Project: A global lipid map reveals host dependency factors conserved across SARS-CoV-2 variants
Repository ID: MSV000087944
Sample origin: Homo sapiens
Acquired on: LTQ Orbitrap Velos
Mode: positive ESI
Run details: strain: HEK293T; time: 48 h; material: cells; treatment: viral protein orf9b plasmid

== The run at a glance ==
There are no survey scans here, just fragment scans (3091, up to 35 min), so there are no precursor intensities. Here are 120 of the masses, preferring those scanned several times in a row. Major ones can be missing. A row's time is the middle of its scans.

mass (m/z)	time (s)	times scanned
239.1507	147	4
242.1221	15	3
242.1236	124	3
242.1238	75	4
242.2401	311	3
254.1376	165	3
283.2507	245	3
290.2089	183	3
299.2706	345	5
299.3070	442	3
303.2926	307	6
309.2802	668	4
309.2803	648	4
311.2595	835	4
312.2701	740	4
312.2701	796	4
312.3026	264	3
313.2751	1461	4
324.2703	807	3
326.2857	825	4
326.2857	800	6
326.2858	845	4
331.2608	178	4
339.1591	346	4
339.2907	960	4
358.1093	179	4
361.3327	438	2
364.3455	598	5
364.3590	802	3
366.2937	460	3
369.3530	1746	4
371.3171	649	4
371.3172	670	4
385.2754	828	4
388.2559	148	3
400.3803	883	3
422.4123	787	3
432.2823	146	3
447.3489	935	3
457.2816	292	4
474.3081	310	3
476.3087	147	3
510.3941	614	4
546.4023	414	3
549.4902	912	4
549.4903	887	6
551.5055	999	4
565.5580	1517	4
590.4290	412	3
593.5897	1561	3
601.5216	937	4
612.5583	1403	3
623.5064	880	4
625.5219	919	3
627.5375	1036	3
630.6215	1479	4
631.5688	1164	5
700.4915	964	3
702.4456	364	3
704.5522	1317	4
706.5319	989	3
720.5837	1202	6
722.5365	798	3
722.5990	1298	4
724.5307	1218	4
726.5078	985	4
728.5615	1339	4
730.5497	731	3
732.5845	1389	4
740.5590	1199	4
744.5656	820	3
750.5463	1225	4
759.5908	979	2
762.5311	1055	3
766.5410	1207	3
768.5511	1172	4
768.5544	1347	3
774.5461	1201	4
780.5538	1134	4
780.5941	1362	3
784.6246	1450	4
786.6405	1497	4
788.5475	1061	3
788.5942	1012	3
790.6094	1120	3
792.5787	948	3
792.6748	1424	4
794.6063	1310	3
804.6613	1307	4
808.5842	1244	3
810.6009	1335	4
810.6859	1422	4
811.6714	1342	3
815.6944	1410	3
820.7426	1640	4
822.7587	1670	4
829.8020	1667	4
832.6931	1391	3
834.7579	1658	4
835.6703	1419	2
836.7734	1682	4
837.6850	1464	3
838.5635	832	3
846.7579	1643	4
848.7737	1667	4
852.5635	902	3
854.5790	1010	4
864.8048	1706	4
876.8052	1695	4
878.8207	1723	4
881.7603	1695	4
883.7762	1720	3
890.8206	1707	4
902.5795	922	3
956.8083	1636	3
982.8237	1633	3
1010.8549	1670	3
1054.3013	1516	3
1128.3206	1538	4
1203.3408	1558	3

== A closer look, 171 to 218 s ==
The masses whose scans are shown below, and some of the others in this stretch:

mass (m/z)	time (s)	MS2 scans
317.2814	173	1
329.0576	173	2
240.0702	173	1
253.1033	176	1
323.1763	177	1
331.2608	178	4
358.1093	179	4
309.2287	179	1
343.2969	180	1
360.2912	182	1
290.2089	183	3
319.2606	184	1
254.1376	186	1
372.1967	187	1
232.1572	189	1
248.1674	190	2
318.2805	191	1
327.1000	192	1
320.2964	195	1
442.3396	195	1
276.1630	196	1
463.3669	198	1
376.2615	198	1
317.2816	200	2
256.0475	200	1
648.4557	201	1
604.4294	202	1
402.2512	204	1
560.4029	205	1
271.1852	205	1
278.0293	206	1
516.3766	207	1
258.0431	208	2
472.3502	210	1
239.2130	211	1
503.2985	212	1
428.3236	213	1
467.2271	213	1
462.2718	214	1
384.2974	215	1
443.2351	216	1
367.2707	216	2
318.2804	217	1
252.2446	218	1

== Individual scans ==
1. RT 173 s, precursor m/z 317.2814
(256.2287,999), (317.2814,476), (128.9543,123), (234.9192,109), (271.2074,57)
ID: Likely formula C17H36N2O3 ([M+H]+, ion C17H37N2O3+). A better scan would help confirm this.
Candidates for C17H36N2O3 [M+H]+, with the chance of each:
  O=C(CCCCCCCCCCCO)NCCCNCCO (in silico), p=0.06
  CCCCCCCCCC(O)CC(=O)NCCCNCCO (in silico), p=0.06
  something else, p=0.88
Peak formulas, by exact mass:
  317.2814 = precursor
  256.2287 = C15H30NO2+

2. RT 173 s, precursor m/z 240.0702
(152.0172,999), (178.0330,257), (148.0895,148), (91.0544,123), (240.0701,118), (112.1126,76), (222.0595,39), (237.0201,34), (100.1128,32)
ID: Ranked ion formulas (unconfirmed): C11H14NO3S+ 0.88. Top candidate: [M+H]+ of C11H13NO3S. Assuming C11H14NO3S+: assigned product ions: 178.0330 C9H8NOS+, 152.0172 C7H6NOS+, 91.0544 C7H7+.

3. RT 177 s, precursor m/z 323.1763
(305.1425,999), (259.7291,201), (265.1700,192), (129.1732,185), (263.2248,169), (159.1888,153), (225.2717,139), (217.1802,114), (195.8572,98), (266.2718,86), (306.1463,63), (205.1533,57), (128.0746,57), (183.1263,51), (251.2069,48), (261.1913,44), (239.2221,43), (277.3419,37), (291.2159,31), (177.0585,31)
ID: Tentative composition C20H23N2O2+.

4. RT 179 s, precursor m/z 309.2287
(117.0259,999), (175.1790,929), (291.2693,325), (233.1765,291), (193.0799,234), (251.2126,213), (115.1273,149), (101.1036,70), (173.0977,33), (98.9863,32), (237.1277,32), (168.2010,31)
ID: Tentative composition C15H33O6+. A better scan would help confirm this. Some main peaks are unassigned, so the spectrum may be mixed.

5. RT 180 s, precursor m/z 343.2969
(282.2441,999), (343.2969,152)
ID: Tentative composition C19H39N2O3+.
Peak formulas, by exact mass:
  343.2969 = precursor
  282.2441 = C17H32NO2+

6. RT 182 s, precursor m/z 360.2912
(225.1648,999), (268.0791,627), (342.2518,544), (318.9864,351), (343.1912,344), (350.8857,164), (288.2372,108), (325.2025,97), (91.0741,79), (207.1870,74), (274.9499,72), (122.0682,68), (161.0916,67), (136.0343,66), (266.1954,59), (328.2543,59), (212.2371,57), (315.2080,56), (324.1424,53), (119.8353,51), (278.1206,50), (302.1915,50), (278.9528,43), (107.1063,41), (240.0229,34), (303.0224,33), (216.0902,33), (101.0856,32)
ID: Ion formula C23H38NO2+; adduct and structure open. A better scan would help confirm this. Some main peaks are unassigned, so the spectrum may be mixed.

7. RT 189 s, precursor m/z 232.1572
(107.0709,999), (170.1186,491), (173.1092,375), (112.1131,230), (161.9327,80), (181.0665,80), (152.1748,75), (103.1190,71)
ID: Low-mass fragments fit 170.1186 C9H16NO2+, 112.1131 C7H14N+.

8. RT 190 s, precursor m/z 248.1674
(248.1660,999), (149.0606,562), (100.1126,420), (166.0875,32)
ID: Likely formula C15H21NO2 ([M+H]+, ion C15H22NO2+).
Peak formulas, by exact mass:
  248.1660 = precursor
  166.0875 = C9H12NO2+
  149.0606 = C9H9O2+
  100.1126 = C6H14N+

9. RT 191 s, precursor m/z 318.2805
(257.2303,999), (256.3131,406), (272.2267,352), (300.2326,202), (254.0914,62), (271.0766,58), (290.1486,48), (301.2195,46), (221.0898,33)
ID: Tentative composition C21H36NO+. Some main peaks are unassigned, so the spectrum may be mixed.

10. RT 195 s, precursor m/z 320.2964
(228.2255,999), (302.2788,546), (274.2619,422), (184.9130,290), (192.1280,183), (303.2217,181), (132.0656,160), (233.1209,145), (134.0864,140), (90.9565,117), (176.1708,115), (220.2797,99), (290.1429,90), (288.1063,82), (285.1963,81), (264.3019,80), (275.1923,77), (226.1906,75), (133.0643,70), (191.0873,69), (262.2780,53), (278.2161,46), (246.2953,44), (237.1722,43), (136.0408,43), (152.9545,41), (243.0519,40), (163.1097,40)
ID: Tentative composition C21H38NO+. A better scan would help confirm this. Some main peaks are unassigned, so the spectrum may be mixed.

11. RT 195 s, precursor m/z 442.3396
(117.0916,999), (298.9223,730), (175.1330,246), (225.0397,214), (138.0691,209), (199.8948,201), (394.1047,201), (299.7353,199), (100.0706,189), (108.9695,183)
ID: [M+NH4]+ of C21H44O8; best candidate, uncertain: PPG (7), CC(O)COC(C)COC(C)COC(C)COC(C)COC(C)COC(C)CO.

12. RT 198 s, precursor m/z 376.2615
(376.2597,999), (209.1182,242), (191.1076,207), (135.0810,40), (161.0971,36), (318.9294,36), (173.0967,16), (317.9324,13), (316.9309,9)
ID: Low-mass fragments fit 135.0810 C9H11O+. Ranked ion formulas (unconfirmed): C21H34N3O3+ 0.47.

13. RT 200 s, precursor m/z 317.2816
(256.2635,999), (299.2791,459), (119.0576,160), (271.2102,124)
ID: Ion formula C17H37N2O3+; adduct and structure open. A better scan would help confirm this.

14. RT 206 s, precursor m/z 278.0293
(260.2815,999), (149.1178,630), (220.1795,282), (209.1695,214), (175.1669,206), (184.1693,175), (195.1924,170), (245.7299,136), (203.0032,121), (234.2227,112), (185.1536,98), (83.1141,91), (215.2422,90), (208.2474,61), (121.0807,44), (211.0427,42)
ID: Ion formula C11H13NNaO2S2+; adduct and structure open. This ion alone may not settle the call. Some main peaks are unassigned, so the spectrum may be mixed.

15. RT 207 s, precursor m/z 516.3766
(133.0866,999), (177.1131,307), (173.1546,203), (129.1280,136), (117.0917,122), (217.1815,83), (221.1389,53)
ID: [M+NH4]+ of C24H50O10; best candidate, uncertain: CCCCCCOCCOCCOCCOCCOCCOCCOCCOCCOCCO. Likely class: Organooxygen compounds.
Candidates for C24H50O10 [M+NH4]+, with the chance of each:
  CCCCCCOCCOCCOCCOCCOCCOCCOCCOCCOCCO, p=0.62
  CCC(C)CCOCCOCCOCCOCCOCCOCCOCCOCCOCCO (in silico), p=0.03
  something else, p=0.35
Peak formulas, by exact mass:
  221.1389 = C10H21O5+
  217.1815 = C12H25O3+
  177.1131 = C8H17O4+
  173.1546 = C10H21O2+
  133.0866 = C6H13O3+
  129.1280 = C8H17O+
  117.0917 = C6H13O2+

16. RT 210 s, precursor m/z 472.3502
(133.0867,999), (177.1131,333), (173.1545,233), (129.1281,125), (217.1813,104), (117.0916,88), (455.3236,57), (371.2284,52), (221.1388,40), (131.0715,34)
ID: [M+NH4]+ of C22H46O9; best candidate, uncertain: CCCCCCOCCOCCOCCOCCOCCOCCOCCOCCO. Likely class: Organooxygen compounds.
Candidates for C22H46O9 [M+NH4]+, with the chance of each:
  CCCCCCOCCOCCOCCOCCOCCOCCOCCOCCO, p=0.66
  CCC(C)CCOCCOCCOCCOCCOCCOCCOCCOCCO, p=0.08
  something else, p=0.26
Peak formulas, by exact mass:
  455.3236 = C22H47O9+
  371.2284 = C16H35O9+
  221.1388 = C10H21O5+
  217.1813 = C12H25O3+
  177.1131 = C8H17O4+
  173.1545 = C10H21O2+
  133.0867 = C6H13O3+
  129.1281 = C8H17O+
  117.0916 = C6H13O2+

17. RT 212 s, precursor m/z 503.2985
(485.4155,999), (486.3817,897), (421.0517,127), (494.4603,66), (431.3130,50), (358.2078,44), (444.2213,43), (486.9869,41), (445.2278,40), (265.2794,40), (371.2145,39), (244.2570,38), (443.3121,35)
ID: Tentative composition C24H43N2O9+. This ion alone may not settle the call. Some main peaks are unassigned, so the spectrum may be mixed.

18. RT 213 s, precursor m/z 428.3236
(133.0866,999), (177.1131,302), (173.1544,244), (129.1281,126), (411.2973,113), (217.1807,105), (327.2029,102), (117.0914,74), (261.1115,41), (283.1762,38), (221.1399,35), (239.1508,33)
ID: [M+NH4]+ of C20H42O8; best candidate, uncertain: CCCCCCOCCOCCOCCOCCOCCOCCOCCO. Likely class: Organooxygen compounds.
Candidates for C20H42O8 [M+NH4]+, with the chance of each:
  CCCCCCOCCOCCOCCOCCOCCOCCOCCO, p=0.51
  CCC(C)CCOCCOCCOCCOCCOCCOCCOCCO, p=0.10
  CC(C)(C)CCOCCOCCOCCOCCOCCOCCOCCO, p=0.06
  CCCC(C)COCCOCCOCCOCCOCCOCCOCCO, p=0.03
  something else, p=0.30
Peak formulas, by exact mass:
  411.2973 = C20H43O8+
  327.2029 = C14H31O8+
  217.1807 = C12H25O3+
  177.1131 = C8H17O4+
  173.1544 = C10H21O2+
  133.0866 = C6H13O3+
  129.1281 = C8H17O+
  117.0914 = C6H13O2+

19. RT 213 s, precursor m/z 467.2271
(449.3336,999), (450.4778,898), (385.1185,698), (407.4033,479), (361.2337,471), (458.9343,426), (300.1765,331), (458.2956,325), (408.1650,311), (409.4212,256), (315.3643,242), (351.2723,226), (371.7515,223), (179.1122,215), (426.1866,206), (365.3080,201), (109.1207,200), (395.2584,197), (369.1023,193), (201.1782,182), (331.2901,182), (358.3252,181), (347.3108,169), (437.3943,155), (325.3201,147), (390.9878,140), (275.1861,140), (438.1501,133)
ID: Tentative composition C22H36NaO9+. This ion alone may not settle the call. Some main peaks are unassigned, so the spectrum may be mixed.

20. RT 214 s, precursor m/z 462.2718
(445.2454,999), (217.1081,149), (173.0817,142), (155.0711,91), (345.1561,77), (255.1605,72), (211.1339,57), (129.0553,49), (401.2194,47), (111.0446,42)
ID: Likely formula C22H36O9 ([M+NH4]+, ion C22H40NO9+).
Peak formulas, by exact mass:
  445.2454 = C22H37O9+
  401.2194 = C20H33O8+
  345.1561 = C16H25O8+
  255.1605 = C14H23O4+
  217.1081 = C10H17O5+
  211.1339 = C12H19O3+
  173.0817 = C8H13O4+
  155.0711 = C8H11O3+
  129.0553 = C6H9O3+
  111.0446 = C6H7O2+

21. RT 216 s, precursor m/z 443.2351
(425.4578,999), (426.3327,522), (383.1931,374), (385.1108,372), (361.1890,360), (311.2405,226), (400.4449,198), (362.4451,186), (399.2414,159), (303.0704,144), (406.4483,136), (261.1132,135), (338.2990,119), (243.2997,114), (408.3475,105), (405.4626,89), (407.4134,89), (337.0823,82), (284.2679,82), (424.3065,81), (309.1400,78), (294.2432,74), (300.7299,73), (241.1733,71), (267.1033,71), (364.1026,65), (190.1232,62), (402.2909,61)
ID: Tentative composition C28H31N2O3+. A better scan would help confirm this. Some main peaks are unassigned, so the spectrum may be mixed.

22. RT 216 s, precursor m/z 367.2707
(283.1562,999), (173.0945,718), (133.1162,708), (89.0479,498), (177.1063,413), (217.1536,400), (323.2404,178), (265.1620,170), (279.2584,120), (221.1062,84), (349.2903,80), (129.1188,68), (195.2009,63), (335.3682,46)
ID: Ion formula C18H39O7+; adduct and structure open. A better scan would help confirm this. Some main peaks are unassigned, so the spectrum may be mixed.

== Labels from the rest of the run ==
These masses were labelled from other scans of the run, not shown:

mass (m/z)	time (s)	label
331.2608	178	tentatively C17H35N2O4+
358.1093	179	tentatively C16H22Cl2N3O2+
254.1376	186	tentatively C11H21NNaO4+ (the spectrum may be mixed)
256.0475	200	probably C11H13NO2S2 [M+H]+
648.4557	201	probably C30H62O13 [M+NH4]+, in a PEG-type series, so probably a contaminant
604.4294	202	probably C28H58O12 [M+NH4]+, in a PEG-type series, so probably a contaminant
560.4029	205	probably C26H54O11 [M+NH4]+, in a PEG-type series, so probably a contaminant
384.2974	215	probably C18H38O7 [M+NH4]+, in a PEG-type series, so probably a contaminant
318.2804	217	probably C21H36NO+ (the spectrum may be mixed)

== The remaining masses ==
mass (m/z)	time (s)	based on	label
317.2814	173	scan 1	probably C17H36N2O3 [M+H]+
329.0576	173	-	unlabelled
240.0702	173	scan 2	unlabelled
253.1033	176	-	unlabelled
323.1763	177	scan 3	tentatively C20H23N2O2+
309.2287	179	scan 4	tentatively C15H33O6+ (the spectrum may be mixed)
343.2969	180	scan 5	tentatively C19H39N2O3+
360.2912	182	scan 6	probably C23H38NO2+ (the spectrum may be mixed)
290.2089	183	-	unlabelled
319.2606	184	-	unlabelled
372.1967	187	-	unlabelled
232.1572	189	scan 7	unlabelled
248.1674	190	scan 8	probably C15H21NO2 [M+H]+
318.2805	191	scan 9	tentatively C21H36NO+ (the spectrum may be mixed)
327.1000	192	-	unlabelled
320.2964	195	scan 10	tentatively C21H38NO+ (the spectrum may be mixed)
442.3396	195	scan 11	tentatively PPG (7), C21H44O8 [M+NH4]+, usually a lab contaminant
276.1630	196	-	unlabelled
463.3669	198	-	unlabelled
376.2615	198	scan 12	unlabelled
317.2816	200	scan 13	probably C17H37N2O3+
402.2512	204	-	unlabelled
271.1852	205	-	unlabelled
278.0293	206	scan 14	probably C11H13NNaO2S2+ (the spectrum may be mixed)
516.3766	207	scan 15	tentatively CCCCCCOCCOCCOCCOCCOCCOCCOCCOCCOCCO, C24H50O10 [M+NH4]+, usually a lab contaminant
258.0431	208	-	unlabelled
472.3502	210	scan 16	tentatively CCCCCCOCCOCCOCCOCCOCCOCCOCCOCCO, C22H46O9 [M+NH4]+, usually a lab contaminant
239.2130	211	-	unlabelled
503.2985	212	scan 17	tentatively C24H43N2O9+ (the spectrum may be mixed)
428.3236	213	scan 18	tentatively CCCCCCOCCOCCOCCOCCOCCOCCOCCO, C20H42O8 [M+NH4]+, usually a lab contaminant
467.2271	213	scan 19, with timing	probably [M+Na]+ of the molecule that gives 462.2718 (C22H36O9)
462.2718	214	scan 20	probably C22H36O9 [M+NH4]+
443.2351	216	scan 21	tentatively C28H31N2O3+ (the spectrum may be mixed)
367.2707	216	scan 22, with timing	probably [M+H]+ of the molecule that gives 384.2974 (C18H38O7), in a PEG-type series, so probably a contaminant
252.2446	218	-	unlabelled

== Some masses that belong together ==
- At 214 s, 2 masses probably come from one molecule, C22H36O9: 462.2718 [M+NH4]+ and 467.2271 [M+Na]+.
- At 215 s, 2 masses probably come from one molecule, C18H38O7, in a PEG-type series, so probably a contaminant: 384.2974 [M+NH4]+ and 367.2707 [M+H]+.